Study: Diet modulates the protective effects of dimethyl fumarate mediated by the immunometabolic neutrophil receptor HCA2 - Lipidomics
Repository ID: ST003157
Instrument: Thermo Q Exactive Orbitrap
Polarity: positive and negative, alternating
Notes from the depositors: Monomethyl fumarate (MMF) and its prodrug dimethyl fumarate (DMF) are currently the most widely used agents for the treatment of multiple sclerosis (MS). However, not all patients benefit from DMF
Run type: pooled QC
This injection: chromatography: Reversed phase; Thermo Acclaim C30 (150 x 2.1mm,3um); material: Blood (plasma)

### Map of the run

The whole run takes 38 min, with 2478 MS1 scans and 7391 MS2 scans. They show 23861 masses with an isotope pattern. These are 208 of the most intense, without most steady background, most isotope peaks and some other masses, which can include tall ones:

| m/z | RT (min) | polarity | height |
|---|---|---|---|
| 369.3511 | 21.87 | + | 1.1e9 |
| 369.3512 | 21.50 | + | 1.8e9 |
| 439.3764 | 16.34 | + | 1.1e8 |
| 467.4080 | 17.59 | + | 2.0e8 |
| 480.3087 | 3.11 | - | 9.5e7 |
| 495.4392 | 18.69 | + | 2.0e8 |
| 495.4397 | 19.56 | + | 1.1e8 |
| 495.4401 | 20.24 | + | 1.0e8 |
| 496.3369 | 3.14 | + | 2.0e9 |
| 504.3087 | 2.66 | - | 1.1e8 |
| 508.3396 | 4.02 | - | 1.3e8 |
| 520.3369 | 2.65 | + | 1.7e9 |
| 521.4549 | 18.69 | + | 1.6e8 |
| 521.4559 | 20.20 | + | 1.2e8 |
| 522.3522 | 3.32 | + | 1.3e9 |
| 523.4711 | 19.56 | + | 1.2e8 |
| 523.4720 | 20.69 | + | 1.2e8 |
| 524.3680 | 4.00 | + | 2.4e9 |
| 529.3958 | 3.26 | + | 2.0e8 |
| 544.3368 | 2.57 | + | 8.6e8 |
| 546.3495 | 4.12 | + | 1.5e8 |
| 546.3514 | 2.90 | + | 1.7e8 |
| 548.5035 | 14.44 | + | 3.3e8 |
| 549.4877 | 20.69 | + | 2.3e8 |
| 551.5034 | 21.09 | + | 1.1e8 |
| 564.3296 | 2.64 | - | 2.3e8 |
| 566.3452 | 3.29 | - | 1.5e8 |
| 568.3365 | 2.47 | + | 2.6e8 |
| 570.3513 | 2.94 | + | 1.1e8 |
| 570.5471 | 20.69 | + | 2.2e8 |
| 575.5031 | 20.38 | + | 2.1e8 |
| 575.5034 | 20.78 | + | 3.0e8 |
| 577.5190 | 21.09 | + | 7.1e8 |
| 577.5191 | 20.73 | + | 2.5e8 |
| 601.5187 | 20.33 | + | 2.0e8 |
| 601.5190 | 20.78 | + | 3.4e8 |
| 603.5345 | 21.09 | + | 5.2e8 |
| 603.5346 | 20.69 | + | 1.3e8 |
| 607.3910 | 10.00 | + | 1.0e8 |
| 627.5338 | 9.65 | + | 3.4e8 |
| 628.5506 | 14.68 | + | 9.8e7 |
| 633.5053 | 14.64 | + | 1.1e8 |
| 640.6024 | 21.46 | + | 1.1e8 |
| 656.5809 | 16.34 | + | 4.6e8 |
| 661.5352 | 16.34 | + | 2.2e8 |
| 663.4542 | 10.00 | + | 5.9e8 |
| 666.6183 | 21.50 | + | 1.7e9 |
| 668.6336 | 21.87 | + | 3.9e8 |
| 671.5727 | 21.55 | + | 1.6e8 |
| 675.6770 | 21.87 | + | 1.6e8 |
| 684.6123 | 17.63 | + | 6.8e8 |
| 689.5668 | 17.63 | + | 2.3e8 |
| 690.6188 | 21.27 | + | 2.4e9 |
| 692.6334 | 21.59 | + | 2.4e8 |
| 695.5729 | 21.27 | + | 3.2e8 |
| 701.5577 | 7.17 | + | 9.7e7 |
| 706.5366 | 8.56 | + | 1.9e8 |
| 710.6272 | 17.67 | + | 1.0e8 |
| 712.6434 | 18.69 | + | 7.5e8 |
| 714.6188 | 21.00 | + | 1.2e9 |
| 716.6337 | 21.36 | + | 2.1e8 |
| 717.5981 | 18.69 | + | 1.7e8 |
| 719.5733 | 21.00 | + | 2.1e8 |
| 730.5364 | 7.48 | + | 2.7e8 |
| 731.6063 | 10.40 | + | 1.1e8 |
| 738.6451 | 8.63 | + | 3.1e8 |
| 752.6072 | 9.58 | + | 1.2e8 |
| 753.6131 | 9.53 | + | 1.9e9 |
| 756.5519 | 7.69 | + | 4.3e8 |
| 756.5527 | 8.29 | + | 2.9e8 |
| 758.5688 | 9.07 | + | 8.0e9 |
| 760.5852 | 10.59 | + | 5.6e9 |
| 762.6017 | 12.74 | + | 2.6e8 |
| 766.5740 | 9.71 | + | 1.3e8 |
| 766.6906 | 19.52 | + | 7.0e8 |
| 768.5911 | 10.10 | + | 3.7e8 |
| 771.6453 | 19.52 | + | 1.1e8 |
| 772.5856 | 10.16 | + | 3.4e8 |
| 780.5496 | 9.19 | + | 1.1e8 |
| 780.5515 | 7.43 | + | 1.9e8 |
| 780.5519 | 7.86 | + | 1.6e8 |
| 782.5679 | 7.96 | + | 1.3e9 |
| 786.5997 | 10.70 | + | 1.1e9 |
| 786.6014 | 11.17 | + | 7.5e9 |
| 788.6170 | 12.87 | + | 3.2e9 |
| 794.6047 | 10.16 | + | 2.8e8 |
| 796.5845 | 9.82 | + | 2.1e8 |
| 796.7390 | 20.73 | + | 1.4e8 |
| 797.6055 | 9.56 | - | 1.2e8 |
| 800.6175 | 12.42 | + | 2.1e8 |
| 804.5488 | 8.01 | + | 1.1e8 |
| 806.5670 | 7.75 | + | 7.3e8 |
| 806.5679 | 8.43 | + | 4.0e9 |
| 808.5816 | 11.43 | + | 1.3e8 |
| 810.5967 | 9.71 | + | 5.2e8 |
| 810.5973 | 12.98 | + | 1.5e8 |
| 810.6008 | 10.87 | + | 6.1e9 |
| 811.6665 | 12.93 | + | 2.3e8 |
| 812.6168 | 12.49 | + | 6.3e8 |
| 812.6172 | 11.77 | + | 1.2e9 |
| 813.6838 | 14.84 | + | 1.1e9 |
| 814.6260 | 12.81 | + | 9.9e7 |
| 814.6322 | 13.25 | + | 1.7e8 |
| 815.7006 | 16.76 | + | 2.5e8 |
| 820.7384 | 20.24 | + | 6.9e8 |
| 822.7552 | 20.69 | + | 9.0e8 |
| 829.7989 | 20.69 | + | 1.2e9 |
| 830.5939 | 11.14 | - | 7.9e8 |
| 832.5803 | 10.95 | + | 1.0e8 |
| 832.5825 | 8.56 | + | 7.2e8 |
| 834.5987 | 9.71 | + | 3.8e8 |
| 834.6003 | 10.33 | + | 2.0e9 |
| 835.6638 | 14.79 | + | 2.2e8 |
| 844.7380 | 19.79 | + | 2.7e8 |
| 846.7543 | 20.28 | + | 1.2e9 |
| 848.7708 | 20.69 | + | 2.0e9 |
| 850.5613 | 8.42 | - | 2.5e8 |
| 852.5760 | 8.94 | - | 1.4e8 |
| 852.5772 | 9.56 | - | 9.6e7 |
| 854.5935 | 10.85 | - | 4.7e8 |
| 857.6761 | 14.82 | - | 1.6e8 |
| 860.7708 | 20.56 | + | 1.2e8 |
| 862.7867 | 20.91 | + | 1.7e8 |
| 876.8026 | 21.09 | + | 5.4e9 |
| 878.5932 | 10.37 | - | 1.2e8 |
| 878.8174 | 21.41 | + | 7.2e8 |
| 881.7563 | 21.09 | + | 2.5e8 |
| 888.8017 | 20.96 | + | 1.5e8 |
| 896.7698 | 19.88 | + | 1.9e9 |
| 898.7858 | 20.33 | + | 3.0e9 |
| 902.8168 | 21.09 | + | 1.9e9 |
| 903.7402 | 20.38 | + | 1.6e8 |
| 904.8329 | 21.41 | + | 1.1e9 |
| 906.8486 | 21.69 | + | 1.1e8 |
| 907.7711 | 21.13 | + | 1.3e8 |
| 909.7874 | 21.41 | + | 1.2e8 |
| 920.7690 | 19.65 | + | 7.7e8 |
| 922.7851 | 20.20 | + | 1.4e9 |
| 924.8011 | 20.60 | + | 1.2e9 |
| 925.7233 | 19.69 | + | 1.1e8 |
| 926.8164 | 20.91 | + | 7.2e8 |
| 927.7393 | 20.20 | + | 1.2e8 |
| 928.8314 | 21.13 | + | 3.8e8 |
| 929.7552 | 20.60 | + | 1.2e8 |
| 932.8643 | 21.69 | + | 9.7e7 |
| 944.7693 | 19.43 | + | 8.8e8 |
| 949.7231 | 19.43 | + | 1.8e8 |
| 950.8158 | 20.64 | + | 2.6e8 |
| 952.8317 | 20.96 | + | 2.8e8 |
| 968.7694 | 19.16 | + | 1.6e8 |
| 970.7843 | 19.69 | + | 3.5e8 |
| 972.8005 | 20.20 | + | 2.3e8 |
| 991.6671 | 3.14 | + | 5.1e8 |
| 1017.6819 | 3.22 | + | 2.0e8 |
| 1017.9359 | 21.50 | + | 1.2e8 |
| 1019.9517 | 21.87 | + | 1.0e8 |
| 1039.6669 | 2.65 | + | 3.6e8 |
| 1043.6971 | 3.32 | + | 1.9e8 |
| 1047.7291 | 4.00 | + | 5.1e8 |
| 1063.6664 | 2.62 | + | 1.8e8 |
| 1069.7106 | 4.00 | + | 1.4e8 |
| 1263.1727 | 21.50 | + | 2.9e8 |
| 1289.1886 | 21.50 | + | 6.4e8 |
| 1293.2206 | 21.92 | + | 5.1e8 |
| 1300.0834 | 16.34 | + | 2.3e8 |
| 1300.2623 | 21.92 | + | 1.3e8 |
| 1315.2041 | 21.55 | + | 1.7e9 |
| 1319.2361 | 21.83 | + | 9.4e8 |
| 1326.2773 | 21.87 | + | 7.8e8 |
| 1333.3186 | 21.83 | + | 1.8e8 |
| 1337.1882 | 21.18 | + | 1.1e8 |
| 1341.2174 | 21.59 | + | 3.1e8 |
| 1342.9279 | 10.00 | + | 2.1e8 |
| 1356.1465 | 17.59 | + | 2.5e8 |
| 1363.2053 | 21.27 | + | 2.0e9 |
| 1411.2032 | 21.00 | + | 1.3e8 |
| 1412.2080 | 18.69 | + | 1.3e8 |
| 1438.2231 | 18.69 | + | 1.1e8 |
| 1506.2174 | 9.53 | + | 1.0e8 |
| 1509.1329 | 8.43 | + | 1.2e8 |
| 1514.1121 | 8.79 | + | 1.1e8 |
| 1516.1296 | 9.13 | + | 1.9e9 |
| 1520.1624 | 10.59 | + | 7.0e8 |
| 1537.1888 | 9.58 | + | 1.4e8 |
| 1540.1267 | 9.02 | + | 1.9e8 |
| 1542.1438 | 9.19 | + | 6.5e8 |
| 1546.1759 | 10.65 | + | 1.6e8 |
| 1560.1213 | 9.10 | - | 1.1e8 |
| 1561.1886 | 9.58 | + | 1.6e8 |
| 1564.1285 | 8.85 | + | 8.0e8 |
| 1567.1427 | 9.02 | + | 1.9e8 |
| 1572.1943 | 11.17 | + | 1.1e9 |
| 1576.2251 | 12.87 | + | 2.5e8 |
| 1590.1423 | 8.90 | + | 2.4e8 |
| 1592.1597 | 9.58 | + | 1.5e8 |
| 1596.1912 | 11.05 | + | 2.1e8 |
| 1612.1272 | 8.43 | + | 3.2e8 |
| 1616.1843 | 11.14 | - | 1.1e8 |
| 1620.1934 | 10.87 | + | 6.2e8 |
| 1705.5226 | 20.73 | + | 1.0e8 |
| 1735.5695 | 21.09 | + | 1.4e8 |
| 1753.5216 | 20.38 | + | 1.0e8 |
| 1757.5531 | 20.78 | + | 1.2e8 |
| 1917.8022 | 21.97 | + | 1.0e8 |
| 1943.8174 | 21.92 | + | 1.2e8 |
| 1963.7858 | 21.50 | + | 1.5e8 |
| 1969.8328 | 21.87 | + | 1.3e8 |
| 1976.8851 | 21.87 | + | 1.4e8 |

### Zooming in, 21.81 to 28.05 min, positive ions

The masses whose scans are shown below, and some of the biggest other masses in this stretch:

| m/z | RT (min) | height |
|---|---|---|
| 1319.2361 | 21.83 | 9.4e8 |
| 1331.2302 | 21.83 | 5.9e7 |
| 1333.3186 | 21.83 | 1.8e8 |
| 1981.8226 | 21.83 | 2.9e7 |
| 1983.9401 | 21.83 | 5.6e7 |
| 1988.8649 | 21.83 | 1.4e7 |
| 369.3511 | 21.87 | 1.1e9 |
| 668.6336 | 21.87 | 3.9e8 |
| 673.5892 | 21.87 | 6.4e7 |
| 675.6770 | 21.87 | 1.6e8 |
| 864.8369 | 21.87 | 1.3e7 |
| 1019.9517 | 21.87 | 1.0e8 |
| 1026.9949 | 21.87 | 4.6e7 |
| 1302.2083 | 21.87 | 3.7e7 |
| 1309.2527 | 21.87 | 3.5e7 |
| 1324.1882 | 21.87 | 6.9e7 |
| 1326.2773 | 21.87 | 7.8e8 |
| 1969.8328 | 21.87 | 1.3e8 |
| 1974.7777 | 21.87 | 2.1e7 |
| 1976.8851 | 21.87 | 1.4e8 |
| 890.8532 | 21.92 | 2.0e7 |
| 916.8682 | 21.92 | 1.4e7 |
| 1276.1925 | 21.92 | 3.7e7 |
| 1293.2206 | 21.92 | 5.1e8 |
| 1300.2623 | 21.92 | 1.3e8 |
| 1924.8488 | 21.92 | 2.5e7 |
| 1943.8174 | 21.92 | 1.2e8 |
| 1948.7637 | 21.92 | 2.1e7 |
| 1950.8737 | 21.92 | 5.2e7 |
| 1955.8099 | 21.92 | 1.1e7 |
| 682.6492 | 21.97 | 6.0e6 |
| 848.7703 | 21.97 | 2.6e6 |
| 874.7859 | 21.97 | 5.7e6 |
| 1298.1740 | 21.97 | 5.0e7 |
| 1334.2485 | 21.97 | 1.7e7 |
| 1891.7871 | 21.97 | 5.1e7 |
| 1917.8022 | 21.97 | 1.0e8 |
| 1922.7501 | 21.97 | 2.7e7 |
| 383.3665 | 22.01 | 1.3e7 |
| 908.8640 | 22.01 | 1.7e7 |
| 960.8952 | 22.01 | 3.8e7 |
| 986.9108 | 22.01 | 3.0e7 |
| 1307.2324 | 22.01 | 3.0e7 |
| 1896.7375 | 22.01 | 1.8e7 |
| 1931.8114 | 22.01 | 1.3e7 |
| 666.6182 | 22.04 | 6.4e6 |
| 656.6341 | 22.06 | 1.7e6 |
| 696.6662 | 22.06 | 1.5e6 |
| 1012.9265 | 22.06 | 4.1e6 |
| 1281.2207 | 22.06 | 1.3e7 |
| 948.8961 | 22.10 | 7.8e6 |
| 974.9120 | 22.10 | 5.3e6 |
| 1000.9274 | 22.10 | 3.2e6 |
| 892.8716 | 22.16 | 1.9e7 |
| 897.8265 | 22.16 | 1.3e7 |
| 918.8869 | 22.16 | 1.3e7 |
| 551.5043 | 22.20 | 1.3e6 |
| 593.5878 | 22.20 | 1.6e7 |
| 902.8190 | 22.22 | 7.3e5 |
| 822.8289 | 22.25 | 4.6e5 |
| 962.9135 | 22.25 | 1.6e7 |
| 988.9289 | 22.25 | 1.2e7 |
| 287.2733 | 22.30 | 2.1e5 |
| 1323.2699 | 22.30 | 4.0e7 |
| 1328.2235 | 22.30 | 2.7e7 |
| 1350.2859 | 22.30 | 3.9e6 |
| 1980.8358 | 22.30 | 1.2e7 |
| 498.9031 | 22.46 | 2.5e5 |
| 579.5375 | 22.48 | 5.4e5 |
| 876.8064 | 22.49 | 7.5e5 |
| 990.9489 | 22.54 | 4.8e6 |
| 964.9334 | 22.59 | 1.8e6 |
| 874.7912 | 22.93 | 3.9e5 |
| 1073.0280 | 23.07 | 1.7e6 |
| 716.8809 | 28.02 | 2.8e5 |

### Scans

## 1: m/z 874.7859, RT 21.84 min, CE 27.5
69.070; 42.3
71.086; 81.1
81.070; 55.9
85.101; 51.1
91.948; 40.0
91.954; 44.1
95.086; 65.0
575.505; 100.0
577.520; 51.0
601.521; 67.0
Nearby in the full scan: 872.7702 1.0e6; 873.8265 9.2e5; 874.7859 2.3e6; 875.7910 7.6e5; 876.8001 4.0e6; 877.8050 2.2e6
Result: Lipid: TG 52:3 (C55H100O6, [M+NH4]+).
Peaks: 601.521: C39H69O4+; 577.520: C37H69O4+; 575.505: C37H67O4+; 95.086: C7H11+; 85.101: C6H13+; 81.070: C6H9+; 71.086: C5H11+; 69.070: C5H9+

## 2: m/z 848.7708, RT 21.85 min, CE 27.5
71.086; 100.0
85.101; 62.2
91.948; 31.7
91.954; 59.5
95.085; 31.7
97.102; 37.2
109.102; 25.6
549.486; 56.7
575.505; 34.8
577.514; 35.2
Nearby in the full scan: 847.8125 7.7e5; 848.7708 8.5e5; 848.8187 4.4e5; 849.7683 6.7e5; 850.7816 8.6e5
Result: Ion formula probably C53H102NO6+.
Peaks: 575.505: C37H67O4+; 549.486: C35H65O4+; 109.102: C8H13+; 97.102: C7H13+; 95.085: C7H11+; 85.101: C6H13+; 71.086: C5H11+

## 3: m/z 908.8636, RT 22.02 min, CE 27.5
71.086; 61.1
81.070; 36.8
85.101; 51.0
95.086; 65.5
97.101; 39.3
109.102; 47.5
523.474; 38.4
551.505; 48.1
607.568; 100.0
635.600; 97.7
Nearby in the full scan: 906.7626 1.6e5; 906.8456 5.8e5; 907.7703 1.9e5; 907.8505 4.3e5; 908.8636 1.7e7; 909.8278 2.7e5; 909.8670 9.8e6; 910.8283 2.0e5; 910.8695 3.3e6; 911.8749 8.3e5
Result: [M+NH4]+ of TG 54:0, C57H110O6 (rule-based lipid annotation). Sum composition; the individual chains are not resolved.
Peaks: 635.600: C41H79O4+; 607.568: C39H75O4+; 551.505: C35H67O4+; 523.474: C33H63O4+; 109.102: C8H13+; 97.101: C7H13+; 95.086: C7H11+; 85.101: C6H13+; 81.070: C6H9+; 71.086: C5H11+

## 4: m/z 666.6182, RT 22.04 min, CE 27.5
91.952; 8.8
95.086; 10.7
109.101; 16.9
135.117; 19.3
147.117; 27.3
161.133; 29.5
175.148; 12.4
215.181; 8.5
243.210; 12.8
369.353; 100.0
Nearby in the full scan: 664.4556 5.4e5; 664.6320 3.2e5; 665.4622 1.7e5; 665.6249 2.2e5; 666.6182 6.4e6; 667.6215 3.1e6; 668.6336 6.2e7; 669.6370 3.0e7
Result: CE 18:2, C45H76O2, [M+NH4]+; cholesteryl ester by its class-specific fragments.
Peaks: 369.353: C27H45+; 243.210: C18H27+; 215.181: C16H23+; 175.148: C13H19+; 161.133: C12H17+; 147.117: C11H15+; 135.117: C10H15+; 109.101: C8H13+; 95.086: C7H11+

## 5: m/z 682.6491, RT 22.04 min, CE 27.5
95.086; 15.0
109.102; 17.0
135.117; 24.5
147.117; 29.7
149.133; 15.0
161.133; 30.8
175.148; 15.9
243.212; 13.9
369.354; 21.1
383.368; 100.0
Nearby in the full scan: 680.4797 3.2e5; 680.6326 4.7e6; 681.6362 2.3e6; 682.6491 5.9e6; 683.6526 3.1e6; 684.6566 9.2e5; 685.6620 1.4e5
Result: [M+NH4]+ of C46H80O2: SE 28:1/18:1, CCCCCCCCC=CCCCCCCCC(=O)OC1CCC2(C)C(=CCC3C2CCC2(C)C(C(C)CCC(C)C(C)C)CCC32)C1, or an isomer much like it. Class: Steroids and steroid derivatives.
Peaks: 383.368: C28H47+; 369.354: C27H45+; 243.212: C18H27+; 175.148: C13H19+; 161.133: C12H17+; 149.133: C11H17+; 147.117: C11H15+; 135.117: C10H15+; 109.102: C8H13+; 95.086: C7H11+
Possible structures for C46H80O2 [M+NH4]+ (probability): SE 28:1/18:1, CCCCCCCCC=CCCCCCCCC(=O)OC1CCC2(C)C(=CCC3C2CCC2(C)C(C(C)CCC(C)C(C)C)CCC32)C1: 12%; CCCCCCCCCC=CCCCCCC(=O)OC1CCC2(C)C(=CCC3C2CCC2(C)C(C(C)CCC(CC)C(C)C)CCC32)C1: 4%; not listed: 84%

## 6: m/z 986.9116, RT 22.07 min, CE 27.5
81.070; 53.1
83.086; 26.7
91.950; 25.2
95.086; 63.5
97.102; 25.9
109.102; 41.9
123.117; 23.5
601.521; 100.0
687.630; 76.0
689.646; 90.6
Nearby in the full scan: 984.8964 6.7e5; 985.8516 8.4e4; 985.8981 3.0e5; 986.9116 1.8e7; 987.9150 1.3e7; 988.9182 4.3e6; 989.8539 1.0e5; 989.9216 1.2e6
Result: Level 3: TG 60:3 | C63H116O6 | [M+NH4]+.
Peaks: 689.646: C45H85O4+; 687.630: C45H83O4+; 601.521: C39H69O4+; 123.117: C9H15+; 109.102: C8H13+; 97.102: C7H13+; 95.086: C7H11+; 83.086: C6H11+; 81.070: C6H9+

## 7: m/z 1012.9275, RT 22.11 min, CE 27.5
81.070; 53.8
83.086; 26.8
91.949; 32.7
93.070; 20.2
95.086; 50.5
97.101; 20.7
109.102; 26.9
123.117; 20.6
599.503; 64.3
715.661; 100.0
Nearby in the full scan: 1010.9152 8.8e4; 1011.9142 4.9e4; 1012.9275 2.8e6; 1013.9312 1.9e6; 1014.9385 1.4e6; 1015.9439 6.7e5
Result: Level 3: TG 62:4 | C65H118O6 | [M+NH4]+.
Peaks: 715.661: C47H87O4+; 599.503: C39H67O4+; 123.117: C9H15+; 109.102: C8H13+; 97.101: C7H13+; 95.086: C7H11+; 93.070: C7H9+; 83.086: C6H11+; 81.070: C6H9+

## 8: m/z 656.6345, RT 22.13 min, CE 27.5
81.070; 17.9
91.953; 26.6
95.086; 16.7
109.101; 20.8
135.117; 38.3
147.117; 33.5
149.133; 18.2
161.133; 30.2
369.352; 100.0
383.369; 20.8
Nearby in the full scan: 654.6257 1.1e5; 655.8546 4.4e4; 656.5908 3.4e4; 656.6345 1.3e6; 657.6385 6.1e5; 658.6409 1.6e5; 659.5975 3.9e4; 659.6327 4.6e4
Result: [M+NH4]+ of CE 17:0, C44H78O2 (rule-based lipid annotation).
Peaks: 383.369: C28H47+; 369.352: C27H45+; 161.133: C12H17+; 149.133: C11H17+; 147.117: C11H15+; 135.117: C10H15+; 109.101: C8H13+; 95.086: C7H11+; 81.070: C6H9+

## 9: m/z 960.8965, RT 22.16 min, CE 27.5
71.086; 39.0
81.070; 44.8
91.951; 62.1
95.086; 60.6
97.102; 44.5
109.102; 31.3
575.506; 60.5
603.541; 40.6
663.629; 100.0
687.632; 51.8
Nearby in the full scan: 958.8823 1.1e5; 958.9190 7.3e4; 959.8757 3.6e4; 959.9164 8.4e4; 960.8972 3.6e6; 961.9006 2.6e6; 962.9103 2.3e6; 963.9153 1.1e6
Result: [M+NH4]+ of TG 58:2, C61H114O6 (rule-based lipid annotation).
Peaks: 687.632: C45H83O4+; 663.629: C43H83O4+; 603.541: C39H71O4+; 575.506: C37H67O4+; 109.102: C8H13+; 97.102: C7H13+; 95.086: C7H11+; 81.070: C6H9+; 71.086: C5H11+

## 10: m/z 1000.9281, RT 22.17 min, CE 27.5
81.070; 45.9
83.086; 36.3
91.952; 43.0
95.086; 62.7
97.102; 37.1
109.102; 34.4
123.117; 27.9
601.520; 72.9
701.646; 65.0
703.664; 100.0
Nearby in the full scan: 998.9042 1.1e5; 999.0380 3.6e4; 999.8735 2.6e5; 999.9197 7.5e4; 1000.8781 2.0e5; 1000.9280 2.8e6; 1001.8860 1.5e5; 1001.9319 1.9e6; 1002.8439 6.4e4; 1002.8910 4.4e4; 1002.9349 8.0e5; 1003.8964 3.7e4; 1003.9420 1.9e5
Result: [M+NH4]+ of TG 61:3, C64H118O6 (rule-based lipid annotation).
Peaks: 703.664: C46H87O4+; 701.646: C46H85O4+; 601.520: C39H69O4+; 123.117: C9H15+; 109.102: C8H13+; 97.102: C7H13+; 95.086: C7H11+; 83.086: C6H11+; 81.070: C6H9+

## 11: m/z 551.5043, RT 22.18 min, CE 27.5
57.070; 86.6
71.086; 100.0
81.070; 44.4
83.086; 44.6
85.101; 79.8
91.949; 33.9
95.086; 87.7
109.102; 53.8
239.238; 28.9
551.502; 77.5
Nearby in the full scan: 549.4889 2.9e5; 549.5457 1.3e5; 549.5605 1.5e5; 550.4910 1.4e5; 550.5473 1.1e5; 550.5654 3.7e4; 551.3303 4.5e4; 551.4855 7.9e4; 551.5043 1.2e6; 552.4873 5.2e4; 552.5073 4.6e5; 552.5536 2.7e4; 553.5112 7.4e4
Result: Composition C35H67O4+; not identified further. Class: Glycerolipids.
Peaks: 551.502: C35H67O4+ (precursor); 239.238: C16H31O+; 109.102: C8H13+; 95.086: C7H11+; 85.101: C6H13+; 83.086: C6H11+; 81.070: C6H9+; 71.086: C5H11+; 57.070: C4H9+

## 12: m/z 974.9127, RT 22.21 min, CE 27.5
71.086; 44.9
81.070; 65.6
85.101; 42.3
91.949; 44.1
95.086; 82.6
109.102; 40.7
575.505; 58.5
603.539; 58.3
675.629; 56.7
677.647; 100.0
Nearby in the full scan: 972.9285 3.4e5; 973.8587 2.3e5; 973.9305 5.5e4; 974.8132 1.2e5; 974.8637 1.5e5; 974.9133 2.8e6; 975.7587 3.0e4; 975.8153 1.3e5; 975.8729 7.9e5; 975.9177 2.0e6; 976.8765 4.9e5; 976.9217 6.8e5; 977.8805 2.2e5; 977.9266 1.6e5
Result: Lipid: TG 59:2 (C62H116O6, [M+NH4]+). Sum composition; the individual chains are not resolved.
Peaks: 677.647: C44H85O4+; 675.629: C44H83O4+; 603.539: C39H71O4+; 575.505: C37H67O4+; 109.102: C8H13+; 95.086: C7H11+; 85.101: C6H13+; 81.070: C6H9+; 71.086: C5H11+

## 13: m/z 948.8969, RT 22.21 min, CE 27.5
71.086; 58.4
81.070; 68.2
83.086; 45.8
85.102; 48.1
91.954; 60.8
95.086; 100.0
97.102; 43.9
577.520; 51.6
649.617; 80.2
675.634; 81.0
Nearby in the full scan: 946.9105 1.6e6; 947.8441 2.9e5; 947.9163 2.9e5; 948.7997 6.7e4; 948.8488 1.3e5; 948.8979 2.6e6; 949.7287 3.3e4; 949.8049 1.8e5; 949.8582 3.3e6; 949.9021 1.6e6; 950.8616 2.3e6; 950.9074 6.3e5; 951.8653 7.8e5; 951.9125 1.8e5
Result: triacylglycerol; TG 57:1; C60H114O6; [M+NH4]+.
Peaks: 675.634: C44H83O4+; 649.617: C42H81O4+; 577.520: C37H69O4+; 97.102: C7H13+; 95.086: C7H11+; 85.102: C6H13+; 83.086: C6H11+; 81.070: C6H9+; 71.086: C5H11+

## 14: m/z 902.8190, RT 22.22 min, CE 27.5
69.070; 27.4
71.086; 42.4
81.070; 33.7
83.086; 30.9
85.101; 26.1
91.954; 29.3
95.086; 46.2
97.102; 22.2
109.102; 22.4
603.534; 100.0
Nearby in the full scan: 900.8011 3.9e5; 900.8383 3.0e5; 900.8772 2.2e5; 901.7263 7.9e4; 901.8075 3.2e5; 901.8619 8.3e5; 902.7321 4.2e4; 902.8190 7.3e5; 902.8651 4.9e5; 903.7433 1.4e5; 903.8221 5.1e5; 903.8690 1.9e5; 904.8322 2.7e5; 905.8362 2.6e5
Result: Level 3: TG 54:3 | C57H104O6 | [M+NH4]+.
Peaks: 603.534: C39H71O4+; 109.102: C8H13+; 97.102: C7H13+; 95.086: C7H11+; 85.101: C6H13+; 83.086: C6H11+; 81.070: C6H9+; 71.086: C5H11+; 69.070: C5H9+

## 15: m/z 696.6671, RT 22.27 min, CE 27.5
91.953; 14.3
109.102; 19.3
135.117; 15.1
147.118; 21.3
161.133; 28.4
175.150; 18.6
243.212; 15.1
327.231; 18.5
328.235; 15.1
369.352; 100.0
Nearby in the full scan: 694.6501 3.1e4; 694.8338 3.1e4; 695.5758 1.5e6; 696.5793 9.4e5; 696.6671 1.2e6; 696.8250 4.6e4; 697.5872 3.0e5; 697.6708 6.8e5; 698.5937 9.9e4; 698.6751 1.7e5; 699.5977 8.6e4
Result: [M+NH4]+ of CE 20:1, C47H82O2 (rule-based lipid annotation).
Peaks: 369.352: C27H45+; 327.231: C22H31O2+; 243.212: C18H27+; 175.150: C13H19+; 161.133: C12H17+; 147.118: C11H15+; 135.117: C10H15+; 109.102: C8H13+

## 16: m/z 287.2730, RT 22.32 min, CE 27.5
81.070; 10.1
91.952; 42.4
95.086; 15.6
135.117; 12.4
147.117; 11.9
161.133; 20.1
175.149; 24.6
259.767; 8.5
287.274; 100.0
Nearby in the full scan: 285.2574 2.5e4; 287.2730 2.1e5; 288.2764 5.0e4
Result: Ion formula probably C21H35+.
Peaks: 287.274: C21H35+ (precursor); 175.149: C13H19+; 161.133: C12H17+; 147.117: C11H15+; 135.117: C10H15+; 95.086: C7H11+; 81.070: C6H9+

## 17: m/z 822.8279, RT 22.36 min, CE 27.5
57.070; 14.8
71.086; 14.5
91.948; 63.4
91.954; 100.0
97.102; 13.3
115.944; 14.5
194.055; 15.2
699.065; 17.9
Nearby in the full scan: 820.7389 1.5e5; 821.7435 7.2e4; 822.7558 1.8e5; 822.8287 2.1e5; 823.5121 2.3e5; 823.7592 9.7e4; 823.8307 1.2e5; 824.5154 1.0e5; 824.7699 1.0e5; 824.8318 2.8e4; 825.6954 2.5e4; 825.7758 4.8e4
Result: Fragments with one fitting formula: 97.102 C7H13+, 71.086 C5H11+, 57.070 C4H9+. Formula: undetermined. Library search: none.

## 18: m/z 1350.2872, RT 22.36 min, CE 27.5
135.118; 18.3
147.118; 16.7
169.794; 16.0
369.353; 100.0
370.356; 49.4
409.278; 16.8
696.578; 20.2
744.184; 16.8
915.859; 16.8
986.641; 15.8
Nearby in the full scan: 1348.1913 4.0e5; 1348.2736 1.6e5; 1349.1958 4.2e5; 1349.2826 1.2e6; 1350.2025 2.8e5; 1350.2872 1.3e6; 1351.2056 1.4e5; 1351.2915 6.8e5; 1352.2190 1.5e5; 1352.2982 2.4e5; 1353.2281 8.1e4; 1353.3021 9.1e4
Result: Fragments with one fitting formula: 147.118 C11H15+, 135.118 C10H15+. Formula: undetermined. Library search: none.

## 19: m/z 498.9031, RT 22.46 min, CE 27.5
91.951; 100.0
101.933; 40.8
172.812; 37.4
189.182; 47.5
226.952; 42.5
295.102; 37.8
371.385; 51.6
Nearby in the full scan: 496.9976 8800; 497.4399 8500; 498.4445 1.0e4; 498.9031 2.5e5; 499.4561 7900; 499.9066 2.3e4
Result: Likely salt cluster ion. A better scan would help confirm this.

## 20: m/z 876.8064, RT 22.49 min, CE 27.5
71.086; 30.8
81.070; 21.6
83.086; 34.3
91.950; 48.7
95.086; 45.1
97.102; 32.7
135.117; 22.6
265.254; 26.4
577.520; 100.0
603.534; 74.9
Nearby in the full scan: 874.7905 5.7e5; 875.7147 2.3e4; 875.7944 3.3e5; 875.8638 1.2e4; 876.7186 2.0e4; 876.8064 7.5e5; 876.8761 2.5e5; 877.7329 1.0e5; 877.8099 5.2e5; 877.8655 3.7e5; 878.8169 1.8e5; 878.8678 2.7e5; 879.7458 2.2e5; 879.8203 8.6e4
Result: Ion formula probably C55H106NO6+.
Peaks: 603.534: C39H71O4+; 577.520: C37H69O4+; 265.254: C18H33O+; 135.117: C10H15+; 97.102: C7H13+; 95.086: C7H11+; 83.086: C6H11+; 81.070: C6H9+; 71.086: C5H11+

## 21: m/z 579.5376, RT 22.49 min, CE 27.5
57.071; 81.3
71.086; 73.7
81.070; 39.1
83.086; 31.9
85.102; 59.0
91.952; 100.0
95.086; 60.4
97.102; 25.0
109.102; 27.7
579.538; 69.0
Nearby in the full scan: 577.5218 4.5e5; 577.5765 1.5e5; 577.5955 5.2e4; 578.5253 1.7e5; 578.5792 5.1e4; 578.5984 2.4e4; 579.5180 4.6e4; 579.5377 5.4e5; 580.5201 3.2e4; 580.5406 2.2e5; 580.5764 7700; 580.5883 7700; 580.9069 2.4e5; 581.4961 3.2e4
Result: Composition C37H71O4+; not identified further. Class: Glycerolipids.
Peaks: 579.538: C37H71O4+ (precursor); 109.102: C8H13+; 97.102: C7H13+; 95.086: C7H11+; 85.102: C6H13+; 83.086: C6H11+; 81.070: C6H9+; 71.086: C5H11+; 57.071: C4H9+

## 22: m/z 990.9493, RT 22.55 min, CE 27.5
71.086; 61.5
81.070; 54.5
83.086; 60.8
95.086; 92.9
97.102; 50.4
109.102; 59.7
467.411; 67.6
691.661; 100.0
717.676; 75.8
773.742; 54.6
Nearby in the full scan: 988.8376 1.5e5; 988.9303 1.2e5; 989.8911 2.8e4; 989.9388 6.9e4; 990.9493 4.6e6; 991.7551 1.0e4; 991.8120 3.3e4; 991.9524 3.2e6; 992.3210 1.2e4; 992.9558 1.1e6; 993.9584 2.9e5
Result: Ion formula probably C63H124NO6+.
Peaks: 773.742: C51H97O4+; 717.676: C47H89O4+; 691.661: C45H87O4+; 467.411: C29H55O4+; 109.102: C8H13+; 97.102: C7H13+; 95.086: C7H11+; 83.086: C6H11+; 81.070: C6H9+; 71.086: C5H11+

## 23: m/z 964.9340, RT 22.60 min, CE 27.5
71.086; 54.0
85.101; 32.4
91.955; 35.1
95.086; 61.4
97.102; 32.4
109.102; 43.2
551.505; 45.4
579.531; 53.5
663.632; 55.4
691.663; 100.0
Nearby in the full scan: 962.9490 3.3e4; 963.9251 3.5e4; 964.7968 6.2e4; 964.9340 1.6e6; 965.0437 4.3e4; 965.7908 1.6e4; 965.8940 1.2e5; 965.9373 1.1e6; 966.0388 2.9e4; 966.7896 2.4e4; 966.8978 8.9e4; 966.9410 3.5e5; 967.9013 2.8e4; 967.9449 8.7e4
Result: Ion formula probably C61H122NO6+.
Peaks: 691.663: C45H87O4+; 663.632: C43H83O4+; 551.505: C35H67O4+; 109.102: C8H13+; 97.102: C7H13+; 95.086: C7H11+; 85.101: C6H13+; 71.086: C5H11+

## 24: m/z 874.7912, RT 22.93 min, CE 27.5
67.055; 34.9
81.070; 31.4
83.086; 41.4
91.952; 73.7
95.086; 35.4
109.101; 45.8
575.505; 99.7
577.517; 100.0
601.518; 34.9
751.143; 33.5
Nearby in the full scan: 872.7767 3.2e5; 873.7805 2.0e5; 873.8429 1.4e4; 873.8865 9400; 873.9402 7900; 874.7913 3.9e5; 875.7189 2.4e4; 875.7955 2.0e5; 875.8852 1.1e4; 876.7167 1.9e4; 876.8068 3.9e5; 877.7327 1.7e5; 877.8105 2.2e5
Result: C55H104NO6+; most likely C55H100O6 as [M+NH4]+. No structure assigned. Class: Glycerolipids.
Peaks: 601.518: C39H69O4+; 577.517: C37H69O4+; 575.505: C37H67O4+; 109.101: C8H13+; 95.086: C7H11+; 83.086: C6H11+; 81.070: C6H9+; 67.055: C5H7+

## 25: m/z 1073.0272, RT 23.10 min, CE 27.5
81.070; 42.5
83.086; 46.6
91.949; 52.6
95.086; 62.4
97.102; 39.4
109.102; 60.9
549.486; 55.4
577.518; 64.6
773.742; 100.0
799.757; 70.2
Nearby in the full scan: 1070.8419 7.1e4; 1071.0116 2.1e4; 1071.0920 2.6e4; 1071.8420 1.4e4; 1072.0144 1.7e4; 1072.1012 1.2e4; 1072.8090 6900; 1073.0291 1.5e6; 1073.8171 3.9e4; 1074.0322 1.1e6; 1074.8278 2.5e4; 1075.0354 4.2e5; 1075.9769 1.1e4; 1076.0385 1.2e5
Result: C69H134NO6+; most likely C69H130O6 as [M+NH4]+. No structure assigned. Class: Glycerolipids.
Peaks: 799.757: C53H99O4+; 773.742: C51H97O4+; 109.102: C8H13+; 97.102: C7H13+; 95.086: C7H11+; 83.086: C6H11+; 81.070: C6H9+

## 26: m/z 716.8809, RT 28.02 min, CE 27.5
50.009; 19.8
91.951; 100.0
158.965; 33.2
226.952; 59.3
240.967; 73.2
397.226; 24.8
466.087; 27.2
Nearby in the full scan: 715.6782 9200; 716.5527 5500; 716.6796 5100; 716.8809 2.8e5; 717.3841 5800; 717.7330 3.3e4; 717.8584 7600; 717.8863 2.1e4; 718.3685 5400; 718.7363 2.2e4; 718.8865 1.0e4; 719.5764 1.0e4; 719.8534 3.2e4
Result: Likely salt cluster ion: C11H12O20Na11+.

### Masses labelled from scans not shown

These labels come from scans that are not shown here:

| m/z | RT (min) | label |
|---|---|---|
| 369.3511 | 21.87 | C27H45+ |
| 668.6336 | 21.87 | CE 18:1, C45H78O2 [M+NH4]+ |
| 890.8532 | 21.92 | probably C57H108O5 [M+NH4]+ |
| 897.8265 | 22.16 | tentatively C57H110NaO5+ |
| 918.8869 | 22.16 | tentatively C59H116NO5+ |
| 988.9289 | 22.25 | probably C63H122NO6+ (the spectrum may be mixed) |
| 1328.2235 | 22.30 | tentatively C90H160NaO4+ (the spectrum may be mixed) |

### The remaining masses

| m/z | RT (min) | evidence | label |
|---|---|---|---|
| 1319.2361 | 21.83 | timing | probably [2M+NH4]+ of the molecule that gives 668.6336 (CE 18:1) |
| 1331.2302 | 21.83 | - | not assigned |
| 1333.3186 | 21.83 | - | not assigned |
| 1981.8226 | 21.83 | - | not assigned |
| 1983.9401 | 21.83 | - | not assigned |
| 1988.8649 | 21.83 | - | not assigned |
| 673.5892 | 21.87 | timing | probably [M+Na]+ of the molecule that gives 668.6336 (CE 18:1) |
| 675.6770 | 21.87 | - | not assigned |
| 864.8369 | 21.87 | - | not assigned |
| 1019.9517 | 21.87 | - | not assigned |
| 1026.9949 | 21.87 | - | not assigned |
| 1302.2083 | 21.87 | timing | probably [2M+H]+ of the molecule that gives 668.6336 (CE 18:1) |
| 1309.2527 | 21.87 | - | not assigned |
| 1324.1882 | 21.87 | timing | probably [2M+Na]+ of the molecule that gives 668.6336 (CE 18:1) |
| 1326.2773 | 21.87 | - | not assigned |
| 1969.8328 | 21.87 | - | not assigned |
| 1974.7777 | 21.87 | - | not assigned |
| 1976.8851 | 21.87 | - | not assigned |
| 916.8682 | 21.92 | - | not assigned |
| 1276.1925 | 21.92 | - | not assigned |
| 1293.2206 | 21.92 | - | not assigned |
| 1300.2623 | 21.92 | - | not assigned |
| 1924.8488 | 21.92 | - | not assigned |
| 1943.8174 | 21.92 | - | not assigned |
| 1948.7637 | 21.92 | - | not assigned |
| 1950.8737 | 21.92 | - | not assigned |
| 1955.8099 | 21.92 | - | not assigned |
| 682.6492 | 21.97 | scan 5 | SE 28:1/18:1 or an isomer, C46H80O2 [M+NH4]+ |
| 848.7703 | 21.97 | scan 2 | tentatively C53H102NO6+ |
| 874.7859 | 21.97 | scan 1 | TG 52:3, C55H100O6 [M+NH4]+ |
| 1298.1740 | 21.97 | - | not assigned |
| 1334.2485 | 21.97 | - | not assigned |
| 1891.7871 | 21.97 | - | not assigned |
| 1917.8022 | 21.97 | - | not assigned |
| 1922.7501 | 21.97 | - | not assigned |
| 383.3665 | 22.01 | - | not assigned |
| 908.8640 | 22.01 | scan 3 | TG 54:0, C57H110O6 [M+NH4]+ |
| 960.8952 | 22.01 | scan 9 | TG 58:2, C61H114O6 [M+NH4]+ |
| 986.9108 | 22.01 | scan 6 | TG 60:3, C63H116O6 [M+NH4]+ |
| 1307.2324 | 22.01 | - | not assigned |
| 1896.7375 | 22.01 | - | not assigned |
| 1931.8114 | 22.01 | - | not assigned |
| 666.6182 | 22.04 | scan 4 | CE 18:2, C45H76O2 [M+NH4]+ |
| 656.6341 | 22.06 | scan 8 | CE 17:0, C44H78O2 [M+NH4]+ |
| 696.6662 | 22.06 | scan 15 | CE 20:1, C47H82O2 [M+NH4]+ |
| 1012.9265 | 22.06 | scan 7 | TG 62:4, C65H118O6 [M+NH4]+ |
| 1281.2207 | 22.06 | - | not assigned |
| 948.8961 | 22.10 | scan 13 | TG 57:1, C60H114O6 [M+NH4]+ |
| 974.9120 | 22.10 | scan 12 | TG 59:2, C62H116O6 [M+NH4]+ |
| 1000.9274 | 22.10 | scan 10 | TG 61:3, C64H118O6 [M+NH4]+ |
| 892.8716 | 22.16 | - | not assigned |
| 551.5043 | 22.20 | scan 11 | C35H67O4+ |
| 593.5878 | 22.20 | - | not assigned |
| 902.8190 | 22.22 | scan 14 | TG 54:3, C57H104O6 [M+NH4]+ |
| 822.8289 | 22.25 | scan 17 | not assigned |
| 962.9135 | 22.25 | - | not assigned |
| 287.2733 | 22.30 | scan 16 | tentatively C21H35+ |
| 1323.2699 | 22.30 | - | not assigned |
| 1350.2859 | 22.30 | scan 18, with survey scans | probably an isotope peak of 1349.2812 |
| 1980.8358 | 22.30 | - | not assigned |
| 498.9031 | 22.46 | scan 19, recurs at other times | probably a salt cluster ion (perhaps background, or a peak's tail) |
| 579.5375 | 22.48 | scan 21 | C37H71O4+ |
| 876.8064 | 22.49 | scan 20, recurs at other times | tentatively C55H106NO6+ (perhaps background, or a peak's tail) |
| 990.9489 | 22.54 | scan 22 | tentatively C63H124NO6+ |
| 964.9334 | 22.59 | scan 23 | tentatively C61H122NO6+ |
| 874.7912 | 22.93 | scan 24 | probably C55H100O6 [M+NH4]+ |
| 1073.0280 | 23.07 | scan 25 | probably C69H130O6 [M+NH4]+ |
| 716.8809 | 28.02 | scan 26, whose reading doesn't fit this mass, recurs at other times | not assigned (perhaps background, or a peak's tail) |

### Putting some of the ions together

- At 21.87 min, 5 masses probably come from one molecule, CE 18:1 (C45H78O2): 668.6336 [M+NH4]+, 673.5892 [M+Na]+, 1302.2083 [2M+H]+, 1324.1882 [2M+Na]+ and 1319.2361 [2M+NH4]+.